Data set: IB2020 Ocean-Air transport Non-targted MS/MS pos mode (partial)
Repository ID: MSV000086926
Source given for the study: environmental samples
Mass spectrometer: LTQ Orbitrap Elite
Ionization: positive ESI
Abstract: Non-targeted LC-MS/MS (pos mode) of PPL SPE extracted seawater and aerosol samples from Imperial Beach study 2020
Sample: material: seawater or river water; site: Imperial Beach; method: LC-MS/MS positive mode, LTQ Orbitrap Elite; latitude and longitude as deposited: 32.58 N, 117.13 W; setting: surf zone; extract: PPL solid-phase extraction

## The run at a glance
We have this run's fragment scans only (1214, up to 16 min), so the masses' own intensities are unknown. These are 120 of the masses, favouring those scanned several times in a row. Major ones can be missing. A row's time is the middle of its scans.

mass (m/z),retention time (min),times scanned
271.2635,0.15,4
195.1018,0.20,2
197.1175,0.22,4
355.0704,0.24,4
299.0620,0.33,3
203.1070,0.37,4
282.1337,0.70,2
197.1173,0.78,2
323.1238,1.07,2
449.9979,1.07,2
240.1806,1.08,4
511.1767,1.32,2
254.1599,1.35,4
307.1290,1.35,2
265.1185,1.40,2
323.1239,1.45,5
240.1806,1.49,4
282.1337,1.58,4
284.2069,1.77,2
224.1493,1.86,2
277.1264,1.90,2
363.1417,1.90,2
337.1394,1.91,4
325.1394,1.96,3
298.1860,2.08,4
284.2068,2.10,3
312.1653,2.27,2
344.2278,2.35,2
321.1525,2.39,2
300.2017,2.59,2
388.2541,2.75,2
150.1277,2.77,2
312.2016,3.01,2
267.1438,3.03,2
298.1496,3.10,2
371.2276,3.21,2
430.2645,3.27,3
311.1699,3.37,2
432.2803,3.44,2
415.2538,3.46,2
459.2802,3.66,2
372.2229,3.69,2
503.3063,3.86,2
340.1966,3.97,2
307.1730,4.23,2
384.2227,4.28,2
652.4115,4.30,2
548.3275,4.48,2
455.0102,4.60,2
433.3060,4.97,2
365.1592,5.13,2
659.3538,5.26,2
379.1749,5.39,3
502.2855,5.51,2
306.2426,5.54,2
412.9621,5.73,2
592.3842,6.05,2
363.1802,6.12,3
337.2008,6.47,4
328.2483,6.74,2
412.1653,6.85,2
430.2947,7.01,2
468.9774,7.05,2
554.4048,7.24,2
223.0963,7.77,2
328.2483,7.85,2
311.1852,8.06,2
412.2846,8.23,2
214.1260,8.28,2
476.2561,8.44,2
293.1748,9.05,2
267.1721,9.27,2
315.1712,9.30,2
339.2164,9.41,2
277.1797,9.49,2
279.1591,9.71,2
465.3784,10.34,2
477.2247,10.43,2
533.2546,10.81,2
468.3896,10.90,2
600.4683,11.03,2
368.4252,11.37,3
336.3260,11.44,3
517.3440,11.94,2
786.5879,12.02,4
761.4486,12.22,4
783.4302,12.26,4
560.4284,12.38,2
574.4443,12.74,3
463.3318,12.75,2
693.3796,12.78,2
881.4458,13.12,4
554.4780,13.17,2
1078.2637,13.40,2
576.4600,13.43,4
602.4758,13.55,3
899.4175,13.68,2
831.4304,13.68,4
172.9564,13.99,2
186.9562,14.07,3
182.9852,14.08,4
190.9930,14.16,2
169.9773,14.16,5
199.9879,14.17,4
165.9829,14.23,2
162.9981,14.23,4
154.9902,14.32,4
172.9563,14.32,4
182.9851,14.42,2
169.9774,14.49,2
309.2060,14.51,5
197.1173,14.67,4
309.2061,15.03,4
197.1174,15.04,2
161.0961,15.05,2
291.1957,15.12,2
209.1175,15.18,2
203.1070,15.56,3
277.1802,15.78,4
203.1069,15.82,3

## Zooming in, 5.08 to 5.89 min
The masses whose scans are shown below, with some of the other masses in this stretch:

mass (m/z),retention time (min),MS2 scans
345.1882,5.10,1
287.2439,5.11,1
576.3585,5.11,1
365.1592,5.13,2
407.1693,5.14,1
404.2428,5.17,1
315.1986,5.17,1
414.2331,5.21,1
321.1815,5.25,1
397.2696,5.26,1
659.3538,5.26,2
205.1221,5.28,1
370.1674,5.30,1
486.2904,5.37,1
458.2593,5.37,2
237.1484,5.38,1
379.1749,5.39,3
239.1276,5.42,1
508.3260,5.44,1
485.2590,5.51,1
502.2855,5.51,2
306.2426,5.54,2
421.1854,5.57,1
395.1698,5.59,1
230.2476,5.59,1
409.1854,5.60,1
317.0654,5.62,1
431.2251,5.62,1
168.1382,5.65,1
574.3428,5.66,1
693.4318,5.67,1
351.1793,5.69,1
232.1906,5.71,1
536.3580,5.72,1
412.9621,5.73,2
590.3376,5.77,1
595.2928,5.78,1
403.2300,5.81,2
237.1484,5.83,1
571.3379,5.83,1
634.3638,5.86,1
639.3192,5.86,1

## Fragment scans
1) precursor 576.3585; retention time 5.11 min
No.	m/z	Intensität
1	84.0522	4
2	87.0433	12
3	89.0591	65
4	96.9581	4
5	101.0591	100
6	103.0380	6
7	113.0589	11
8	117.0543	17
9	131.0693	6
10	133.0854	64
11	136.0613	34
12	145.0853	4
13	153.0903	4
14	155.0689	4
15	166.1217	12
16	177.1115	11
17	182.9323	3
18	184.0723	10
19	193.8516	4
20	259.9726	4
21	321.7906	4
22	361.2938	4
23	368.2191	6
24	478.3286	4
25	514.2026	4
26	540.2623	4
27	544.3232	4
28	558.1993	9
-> Likely formula C25H50O13 ([M+NH4]+, ion C25H54NO13+). Estimated probability 0.94.
Ranked candidates for C25H50O13 [M+NH4]+: COC(=O)CCCOCCOCCOCCOCCOCCOCCOCCOCCOCCOCCO (in silico): 0.07; CCOC(=O)CCOCCOCCOCCOCCOCCOCCOCCOCCOCCOCCO: 0.05; COCCOCCOCCOCCOCCOCCOCCOCCOCCOCCOCCC(=O)OC: 0.03; something else: 0.85
Annotated peaks: 177.1115 C8H17O4+; 166.1217 C10H16NO+; 155.0689 C8H11O3+; 153.0903 C9H13O2+; 145.0853 C7H13O3+; 133.0854 C6H13O3+; 131.0693 C6H11O3+; 117.0543 C5H9O3+; 113.0589 C6H9O2+; 103.0380 C4H7O3+; 101.0591 C5H9O2+; 89.0591 C4H9O2+; 87.0433 C4H7O2+

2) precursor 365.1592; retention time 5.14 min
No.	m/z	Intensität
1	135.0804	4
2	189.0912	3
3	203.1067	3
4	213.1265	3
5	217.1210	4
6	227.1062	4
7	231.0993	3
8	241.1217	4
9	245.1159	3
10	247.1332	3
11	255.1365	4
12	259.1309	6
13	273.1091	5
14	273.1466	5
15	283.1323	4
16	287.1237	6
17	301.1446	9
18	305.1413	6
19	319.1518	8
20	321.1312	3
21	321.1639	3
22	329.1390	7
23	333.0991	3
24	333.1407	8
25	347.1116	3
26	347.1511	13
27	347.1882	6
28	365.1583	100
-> Composition C19H25O7+; not identified further. A better scan would help confirm this.

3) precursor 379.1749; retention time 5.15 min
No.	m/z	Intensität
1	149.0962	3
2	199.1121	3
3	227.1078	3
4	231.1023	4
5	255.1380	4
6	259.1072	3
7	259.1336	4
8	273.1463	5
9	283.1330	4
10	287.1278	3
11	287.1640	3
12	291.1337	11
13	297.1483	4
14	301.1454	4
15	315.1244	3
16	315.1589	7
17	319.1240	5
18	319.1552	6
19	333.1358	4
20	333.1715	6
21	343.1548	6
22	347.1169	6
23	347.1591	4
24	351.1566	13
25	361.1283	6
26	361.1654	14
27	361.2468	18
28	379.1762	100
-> Composition C20H27O7+; not identified further. A better scan would help confirm this.

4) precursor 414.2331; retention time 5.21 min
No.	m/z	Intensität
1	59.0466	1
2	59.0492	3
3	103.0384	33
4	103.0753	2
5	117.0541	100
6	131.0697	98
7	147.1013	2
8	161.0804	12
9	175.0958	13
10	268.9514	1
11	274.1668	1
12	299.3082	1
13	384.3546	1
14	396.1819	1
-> Likely formula C17H32O10 ([M+NH4]+, ion C17H36NO10+). Estimated probability 0.98. Likely class: Carboxylic acids and derivatives.
Ranked candidates for C17H32O10 [M+NH4]+: CCOC(=O)COCCOCCOCCOCCOCCOCC(=O)OC (in silico): 0.16; COC(=O)CCOCCOCCOCCOCCOCCOCCC(=O)O: 0.03; something else: 0.81
Annotated peaks: 175.0958 C8H15O4+; 161.0804 C7H13O4+; 131.0697 C6H11O3+; 117.0541 C5H9O3+; 103.0384 C4H7O3+

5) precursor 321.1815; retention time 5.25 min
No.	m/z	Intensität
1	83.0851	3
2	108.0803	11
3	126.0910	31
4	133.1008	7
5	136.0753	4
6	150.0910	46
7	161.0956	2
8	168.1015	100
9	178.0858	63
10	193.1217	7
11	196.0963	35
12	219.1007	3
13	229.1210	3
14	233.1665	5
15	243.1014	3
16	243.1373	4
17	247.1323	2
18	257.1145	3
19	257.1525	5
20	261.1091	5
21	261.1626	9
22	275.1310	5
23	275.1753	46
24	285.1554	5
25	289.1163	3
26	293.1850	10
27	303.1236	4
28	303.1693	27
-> Composition C17H25N2O4+; not identified further. Estimated probability 0.97.
Annotated peaks: 303.1693 C17H23N2O3+ loss of H2O; 293.1850 C16H25N2O3+ loss of CO; 275.1753 C16H23N2O2+ loss of CH2O2; 196.0963 C10H14NO3+; 193.1217 C12H17O2+; 178.0858 C10H12NO2+; 168.1015 C9H14NO2+; 150.0910 C9H12NO+; 133.1008 C10H13+; 126.0910 C7H12NO+; 108.0803 C7H10N+

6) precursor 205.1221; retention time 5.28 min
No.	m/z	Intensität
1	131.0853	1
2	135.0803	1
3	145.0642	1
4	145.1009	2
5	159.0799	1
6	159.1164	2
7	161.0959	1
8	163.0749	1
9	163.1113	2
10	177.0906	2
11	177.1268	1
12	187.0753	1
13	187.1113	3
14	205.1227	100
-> Composition C13H17O2+; not identified further. Estimated probability 1.00.
Annotated peaks: 205.1227 precursor; 187.1113 C13H15O+ loss of H2O; 177.1268 C12H17O+ loss of CO; 177.0906 C11H13O2+ loss of C2H4; 163.1113 C11H15O+ loss of C2H2O; 163.0749 C10H11O2+ loss of C3H6; 161.0959 C11H13O+ loss of C2H4O; 159.1164 C12H15+ loss of CH2O2; 159.0799 C11H11O+ loss of C2H6O; 145.1009 C11H13+ loss of C2H4O2; 145.0642 C10H9O+ loss of C3H8O; 135.0803 C9H11O+ loss of C4H6O; 131.0853 C10H11+ loss of C3H6O2

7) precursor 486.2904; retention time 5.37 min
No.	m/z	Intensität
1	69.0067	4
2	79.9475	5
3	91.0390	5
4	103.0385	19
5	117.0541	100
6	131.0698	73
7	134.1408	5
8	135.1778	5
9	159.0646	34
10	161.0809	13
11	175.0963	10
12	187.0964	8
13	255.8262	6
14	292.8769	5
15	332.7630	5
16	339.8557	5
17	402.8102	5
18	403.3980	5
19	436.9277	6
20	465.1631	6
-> Likely formula C21H40O11 ([M+NH4]+, ion C21H44NO11+). A better scan would help confirm this. Estimated probability 0.93.
Annotated peaks: 187.0964 C9H15O4+; 175.0963 C8H15O4+; 161.0809 C7H13O4+; 159.0646 C7H11O4+; 131.0698 C6H11O3+; 117.0541 C5H9O3+; 103.0385 C4H7O3+; 91.0390 C3H7O3+

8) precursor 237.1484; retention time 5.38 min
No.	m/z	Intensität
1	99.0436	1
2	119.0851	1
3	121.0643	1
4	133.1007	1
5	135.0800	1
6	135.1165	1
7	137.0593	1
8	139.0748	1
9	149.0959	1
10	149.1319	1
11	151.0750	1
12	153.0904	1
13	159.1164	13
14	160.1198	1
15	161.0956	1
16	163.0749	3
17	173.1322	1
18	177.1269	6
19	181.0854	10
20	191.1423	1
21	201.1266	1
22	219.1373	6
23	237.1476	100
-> Composition C14H21O3+; not identified further. Estimated probability 1.00.
Annotated peaks: 237.1476 precursor; 219.1373 C14H19O2+ loss of H2O; 201.1266 C14H17O+ loss of 2 H2O; 191.1423 C13H19O+ loss of CH2O2; 181.0854 C10H13O3+ loss of C4H8; 177.1269 C12H17O+ loss of C2H4O2; 173.1322 C13H17+ loss of CH2O2 + H2O; 163.0749 C10H11O2+ loss of C4H10O; 161.0956 C11H13O+ loss of C3H8O2; 159.1164 C12H15+ loss of C2H6O3; 153.0904 C9H13O2+ loss of C5H8O; 151.0750 C9H11O2+ loss of C5H10O; 149.1319 C11H17+ loss of C3H4O3; 149.0959 C10H13O+ loss of C4H8O2; 139.0748 C8H11O2+ loss of C6H10O; 137.0593 C8H9O2+; 135.1165 C10H15+; 135.0800 C9H11O+; 133.1007 C10H13+; 121.0643 C8H9O+; 119.0851 C9H11+; 99.0436 C5H7O2+

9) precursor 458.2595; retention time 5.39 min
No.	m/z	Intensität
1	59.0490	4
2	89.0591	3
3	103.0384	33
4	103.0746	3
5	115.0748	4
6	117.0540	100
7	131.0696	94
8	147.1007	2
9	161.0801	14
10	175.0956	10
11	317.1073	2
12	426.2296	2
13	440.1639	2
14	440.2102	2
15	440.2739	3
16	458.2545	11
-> Likely formula C19H36O11 ([M+NH4]+, ion C19H40NO11+). Estimated probability 0.95. Likely class: Carboxylic acids and derivatives.
Ranked candidates: NOCCOCCOCCOCCOCCOCCOCCOCCOCCC(=O)O as [M+H]+: 0.11; COC(=O)CCOCCOCCOCCOCCOCCOCCOCC(=O)OC as [M+NH4]+: 0.04; something else: 0.85
Annotated peaks: 458.2545 precursor; 175.0956 C8H15O4+; 161.0801 C7H13O4+; 131.0696 C6H11O3+; 117.0540 C5H9O3+; 115.0748 C6H11O2+; 103.0384 C4H7O3+; 59.0490 C3H7O+

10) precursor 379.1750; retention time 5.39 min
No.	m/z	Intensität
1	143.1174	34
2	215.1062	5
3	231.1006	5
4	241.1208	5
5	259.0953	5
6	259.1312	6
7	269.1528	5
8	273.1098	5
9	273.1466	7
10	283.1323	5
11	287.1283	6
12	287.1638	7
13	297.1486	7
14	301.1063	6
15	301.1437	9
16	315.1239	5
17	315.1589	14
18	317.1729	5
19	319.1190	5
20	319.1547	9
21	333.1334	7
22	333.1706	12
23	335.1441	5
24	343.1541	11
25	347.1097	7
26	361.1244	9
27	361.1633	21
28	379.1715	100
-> Neutral losses: H2O to 361.1633, CH2O2 + H2O to 315.1589. Low-mass fragments fit 143.1174 C7H15N2O+.

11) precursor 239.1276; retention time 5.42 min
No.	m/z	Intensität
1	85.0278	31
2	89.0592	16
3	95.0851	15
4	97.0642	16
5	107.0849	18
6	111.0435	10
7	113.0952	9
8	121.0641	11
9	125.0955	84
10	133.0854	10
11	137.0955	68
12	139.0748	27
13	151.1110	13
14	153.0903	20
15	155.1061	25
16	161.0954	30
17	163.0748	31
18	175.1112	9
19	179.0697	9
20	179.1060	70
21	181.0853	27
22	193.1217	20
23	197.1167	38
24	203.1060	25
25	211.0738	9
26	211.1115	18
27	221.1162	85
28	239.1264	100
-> Likely formula C13H18O4 ([M+H]+, ion C13H19O4+). Estimated probability 0.94.
Annotated peaks: 239.1264 precursor; 221.1162 C13H17O3+ loss of H2O; 203.1060 C13H15O2+ loss of 2 H2O; 197.1167 C11H17O3+ loss of C2H2O; 193.1217 C12H17O2+ loss of CH2O2; 181.0853 C10H13O3+ loss of C3H6O; 179.1060 C11H15O2+ loss of C2H4O2; 179.0697 C10H11O3+ loss of C3H8O; 175.1112 C12H15O+ loss of CH2O2 + H2O; 163.0748 C10H11O2+ loss of C3H8O2; 161.0954 C11H13O+ loss of C2H6O3; 155.1061 C9H15O2+ loss of C4H4O2; 153.0903 C9H13O2+ loss of C4H6O2; 151.1110 C10H15O+ loss of C3H4O3; 139.0748 C8H11O2+; 137.0955 C9H13O+; 133.0854 C6H13O3+; 125.0955 C8H13O+; 121.0641 C8H9O+; 113.0952 C7H13O+; 111.0435 C6H7O2+; 107.0849 C8H11+; 97.0642 C6H9O+; 95.0851 C7H11+; 89.0592 C4H9O2+; 85.0278 C4H5O2+

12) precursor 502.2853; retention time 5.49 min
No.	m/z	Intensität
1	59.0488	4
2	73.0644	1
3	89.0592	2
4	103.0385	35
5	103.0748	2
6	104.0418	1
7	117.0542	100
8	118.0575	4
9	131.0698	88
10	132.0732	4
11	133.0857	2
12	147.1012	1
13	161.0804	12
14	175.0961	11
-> Likely formula C21H40O12 ([M+NH4]+, ion C21H44NO12+). Estimated probability 0.99. Likely class: Carboxylic acids and derivatives.
Ranked candidates for C21H40O12 [M+NH4]+: CCOC(=O)COCCOCCOCCOCCOCCOCCOCCOCC(=O)OC (in silico): 0.20; something else: 0.80
Annotated peaks: 175.0961 C8H15O4+; 161.0804 C7H13O4+; 131.0698 C6H11O3+; 117.0542 C5H9O3+; 103.0385 C4H7O3+; 59.0488 C3H7O+

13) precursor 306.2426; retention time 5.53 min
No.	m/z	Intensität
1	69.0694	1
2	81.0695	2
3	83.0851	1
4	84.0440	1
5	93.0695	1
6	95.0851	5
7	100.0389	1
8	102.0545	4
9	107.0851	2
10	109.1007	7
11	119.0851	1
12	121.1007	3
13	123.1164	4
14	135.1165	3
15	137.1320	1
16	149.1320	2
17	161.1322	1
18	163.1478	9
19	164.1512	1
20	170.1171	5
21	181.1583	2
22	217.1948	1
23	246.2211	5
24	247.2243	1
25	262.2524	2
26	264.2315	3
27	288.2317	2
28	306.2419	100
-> Composition C19H32NO2+; not identified further. Estimated probability 0.99.
Annotated peaks: 306.2419 precursor; 288.2317 C19H30NO+ loss of H2O; 264.2315 C17H30NO+ loss of C2H2O; 262.2524 C18H32N+ loss of CO2; 246.2211 C17H28N+ loss of C2H4O2; 217.1948 C16H25+ loss of C3H7NO2; 181.1583 C12H21O+; 170.1171 C9H16NO2+; 163.1478 C12H19+; 161.1322 C12H17+; 149.1320 C11H17+; 137.1320 C10H17+; 135.1165 C10H15+; 123.1164 C9H15+; 121.1007 C9H13+; 119.0851 C9H11+; 109.1007 C8H13+; 107.0851 C8H11+; 102.0545 C4H8NO2+; 100.0389 C4H6NO2+; 95.0851 C7H11+; 93.0695 C7H9+; 84.0440 C4H6NO+; 83.0851 C6H11+; 81.0695 C6H9+; 69.0694 C5H9+

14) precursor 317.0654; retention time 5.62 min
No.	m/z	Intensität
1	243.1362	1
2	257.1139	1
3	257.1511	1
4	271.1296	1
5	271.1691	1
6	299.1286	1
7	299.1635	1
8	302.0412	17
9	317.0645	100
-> Composition C16H13O7+; not identified further. Estimated probability 1.00. Likely class: Flavonoids.
Annotated peaks: 317.0645 precursor; 302.0412 C15H10O7+•

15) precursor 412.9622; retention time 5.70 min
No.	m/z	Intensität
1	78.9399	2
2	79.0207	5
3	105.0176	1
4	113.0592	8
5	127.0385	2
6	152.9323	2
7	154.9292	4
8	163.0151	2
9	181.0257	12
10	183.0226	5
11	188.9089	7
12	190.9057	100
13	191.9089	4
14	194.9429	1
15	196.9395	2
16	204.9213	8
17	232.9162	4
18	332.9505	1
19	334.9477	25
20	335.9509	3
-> Reads as inorganic or metal-containing ion. Estimated probability 0.80.

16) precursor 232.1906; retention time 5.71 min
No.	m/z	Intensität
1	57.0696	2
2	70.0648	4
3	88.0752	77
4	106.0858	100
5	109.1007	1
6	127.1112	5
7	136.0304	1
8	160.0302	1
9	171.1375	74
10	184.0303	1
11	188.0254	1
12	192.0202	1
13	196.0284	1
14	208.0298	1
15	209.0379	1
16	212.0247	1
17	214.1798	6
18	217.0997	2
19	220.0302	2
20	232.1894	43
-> Level 3: related to the [M+H]+ ion of Lauryl diethanolamide, CCCCCCCCCCCC(=O)N(CCO)CCO, with -C4H8 (-56.0626 Da). Formula C12H25NO3, [M+H]+. Reads as C4H8 fewer (shorter chain). The formula is firmer than the structure.
Annotated peaks: 232.1894 precursor; 214.1798 C12H24NO2+ loss of H2O; 171.1375 C10H19O2+ loss of C2H7NO; 109.1007 C8H13+; 106.0858 C4H12NO2+; 88.0752 C4H10NO+; 70.0648 C4H8N+; 57.0696 C4H9+

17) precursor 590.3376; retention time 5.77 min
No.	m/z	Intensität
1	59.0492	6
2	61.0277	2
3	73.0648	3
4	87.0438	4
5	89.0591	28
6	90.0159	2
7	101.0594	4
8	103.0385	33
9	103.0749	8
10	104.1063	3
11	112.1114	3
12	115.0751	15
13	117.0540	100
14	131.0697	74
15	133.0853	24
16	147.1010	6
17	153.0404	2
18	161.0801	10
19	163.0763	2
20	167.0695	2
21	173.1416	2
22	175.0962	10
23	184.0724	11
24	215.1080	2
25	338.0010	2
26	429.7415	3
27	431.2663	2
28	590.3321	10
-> Likely formula C25H48O14 ([M+NH4]+, ion C25H52NO14+). Estimated probability 0.98. Likely class: Carboxylic acids and derivatives.
Ranked candidates for C25H48O14 [M+NH4]+: CCOC(=O)COCCOCCOCCOCCOCCOCCOCCOCCOCCOCC(=O)OC (in silico): 0.15; something else: 0.85
Annotated peaks: 590.3321 precursor; 175.0962 C8H15O4+; 161.0801 C7H13O4+; 147.1010 C7H15O3+; 133.0853 C6H13O3+; 131.0697 C6H11O3+; 117.0540 C5H9O3+; 115.0751 C6H11O2+; 103.0749 C5H11O2+; 103.0385 C4H7O3+; 89.0591 C4H9O2+; 87.0438 C4H7O2+; 59.0492 C3H7O+

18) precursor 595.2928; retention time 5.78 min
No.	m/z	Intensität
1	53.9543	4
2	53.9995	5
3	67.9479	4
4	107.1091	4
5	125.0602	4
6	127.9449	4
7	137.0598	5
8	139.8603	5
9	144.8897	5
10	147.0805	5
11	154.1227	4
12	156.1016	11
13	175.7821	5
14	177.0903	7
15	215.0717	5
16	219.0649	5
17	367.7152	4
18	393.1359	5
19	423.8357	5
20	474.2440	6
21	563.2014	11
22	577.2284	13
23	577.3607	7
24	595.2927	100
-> Comes out with scan 17, and the two masses fit one molecule, C25H48O14, as [M+NH4]+ there and [M+Na]+ here. That would make the ion C25H48NaO14+.

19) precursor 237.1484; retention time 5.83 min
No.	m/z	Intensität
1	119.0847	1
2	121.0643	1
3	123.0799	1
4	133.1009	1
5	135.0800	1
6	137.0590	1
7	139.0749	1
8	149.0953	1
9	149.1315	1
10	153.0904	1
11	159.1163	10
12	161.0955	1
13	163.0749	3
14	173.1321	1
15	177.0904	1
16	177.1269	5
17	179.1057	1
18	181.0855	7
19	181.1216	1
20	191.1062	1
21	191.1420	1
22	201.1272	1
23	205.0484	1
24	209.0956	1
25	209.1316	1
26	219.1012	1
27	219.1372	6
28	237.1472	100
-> Composition C14H21O3+; not identified further. Estimated probability 1.00.
Annotated peaks: 237.1472 precursor; 219.1372 C14H19O2+ loss of H2O; 201.1272 C14H17O+ loss of 2 H2O; 191.1420 C13H19O+ loss of CH2O2; 191.1062 C12H15O2+ loss of C2H6O; 181.1216 C11H17O2+ loss of C3H4O; 181.0855 C10H13O3+ loss of C4H8; 179.1057 C11H15O2+ loss of C3H6O; 177.1269 C12H17O+ loss of C2H4O2; 177.0904 C11H13O2+ loss of C3H8O; 173.1321 C13H17+ loss of CH2O2 + H2O; 163.0749 C10H11O2+ loss of C4H10O; 161.0955 C11H13O+ loss of C3H8O2; 159.1163 C12H15+ loss of C2H6O3; 153.0904 C9H13O2+ loss of C5H8O; 149.1315 C11H17+ loss of C3H4O3; 149.0953 C10H13O+ loss of C4H8O2; 139.0749 C8H11O2+ loss of C6H10O; 137.0590 C8H9O2+; 135.0800 C9H11O+; 133.1009 C10H13+; 123.0799 C8H11O+; 121.0643 C8H9O+; 119.0847 C9H11+

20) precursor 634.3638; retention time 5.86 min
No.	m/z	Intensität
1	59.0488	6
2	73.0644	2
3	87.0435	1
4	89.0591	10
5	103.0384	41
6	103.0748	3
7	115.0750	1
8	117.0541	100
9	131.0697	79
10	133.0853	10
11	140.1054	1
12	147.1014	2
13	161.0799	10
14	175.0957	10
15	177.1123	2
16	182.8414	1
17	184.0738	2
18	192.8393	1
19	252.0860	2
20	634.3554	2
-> Likely formula C27H52O15 ([M+NH4]+, ion C27H56NO15+). Estimated probability 0.97. Likely class: Carboxylic acids and derivatives.
Ranked candidates for C27H52O15 [M+NH4]+: COC(=O)COCCOCCOCCOCCOCCOCCOCCOCCOCCOCCOCCOC(C)=O: 0.17; COC(=O)CCOCCOCCOCCOCCOCCOCCOCCOCCOCCOCCOCC(=O)OC: 0.14; CCOC(=O)COCCOCCOCCOCCOCCOCCOCCOCCOCCOCCOCC(=O)OC (in silico): 0.13; something else: 0.56
Annotated peaks: 634.3554 precursor; 175.0957 C8H15O4+; 161.0799 C7H13O4+; 133.0853 C6H13O3+; 131.0697 C6H11O3+; 117.0541 C5H9O3+; 103.0384 C4H7O3+; 89.0591 C4H9O2+; 59.0488 C3H7O+

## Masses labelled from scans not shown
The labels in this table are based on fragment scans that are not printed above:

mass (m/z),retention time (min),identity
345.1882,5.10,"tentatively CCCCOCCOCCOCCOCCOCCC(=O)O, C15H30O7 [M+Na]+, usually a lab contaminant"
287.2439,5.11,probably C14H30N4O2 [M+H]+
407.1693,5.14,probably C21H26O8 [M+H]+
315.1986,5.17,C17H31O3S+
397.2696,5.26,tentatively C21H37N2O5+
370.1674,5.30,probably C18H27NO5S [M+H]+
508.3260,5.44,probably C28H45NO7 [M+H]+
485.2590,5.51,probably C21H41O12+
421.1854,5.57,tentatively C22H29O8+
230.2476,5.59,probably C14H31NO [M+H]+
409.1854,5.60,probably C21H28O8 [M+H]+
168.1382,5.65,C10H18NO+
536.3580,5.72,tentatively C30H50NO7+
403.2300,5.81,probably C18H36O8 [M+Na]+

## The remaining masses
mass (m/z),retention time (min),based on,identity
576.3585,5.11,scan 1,"probably C25H50O13 [M+NH4]+, in a PEG-type series, so probably a contaminant"
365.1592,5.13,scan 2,probably C19H25O7+
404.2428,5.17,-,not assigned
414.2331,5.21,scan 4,probably C17H32O10 [M+NH4]+
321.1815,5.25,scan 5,C17H25N2O4+
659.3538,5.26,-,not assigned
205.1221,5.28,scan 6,C13H17O2+
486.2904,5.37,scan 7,probably C21H40O11 [M+NH4]+
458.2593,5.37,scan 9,probably C19H36O11 [M+NH4]+
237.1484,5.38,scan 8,C14H21O3+
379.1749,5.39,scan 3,probably C20H27O7+
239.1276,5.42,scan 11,probably C13H18O4 [M+H]+
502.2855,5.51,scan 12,probably C21H40O12 [M+NH4]+
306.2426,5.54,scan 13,C19H32NO2+
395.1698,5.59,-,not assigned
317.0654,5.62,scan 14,C16H13O7+
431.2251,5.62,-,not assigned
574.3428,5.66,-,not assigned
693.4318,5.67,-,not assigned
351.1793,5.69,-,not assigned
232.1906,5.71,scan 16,probably C12H25NO3 [M+H]+
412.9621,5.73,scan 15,probably an inorganic or metal-containing ion
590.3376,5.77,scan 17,probably C25H48O14 [M+NH4]+
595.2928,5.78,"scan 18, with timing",probably [M+Na]+ of the molecule that gives 590.3376 (C25H48O14)
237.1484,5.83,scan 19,C14H21O3+
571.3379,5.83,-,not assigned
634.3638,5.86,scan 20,probably C27H52O15 [M+NH4]+
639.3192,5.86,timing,probably [M+Na]+ of the molecule that gives 634.3638 (C27H52O15)

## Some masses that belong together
- At 5.77 min, 2 masses probably come from one molecule, C25H48O14: 590.3376 [M+NH4]+ and 595.2928 [M+Na]+.
- At 5.86 min, 2 masses probably come from one molecule, C27H52O15: 634.3638 [M+NH4]+ and 639.3192 [M+Na]+.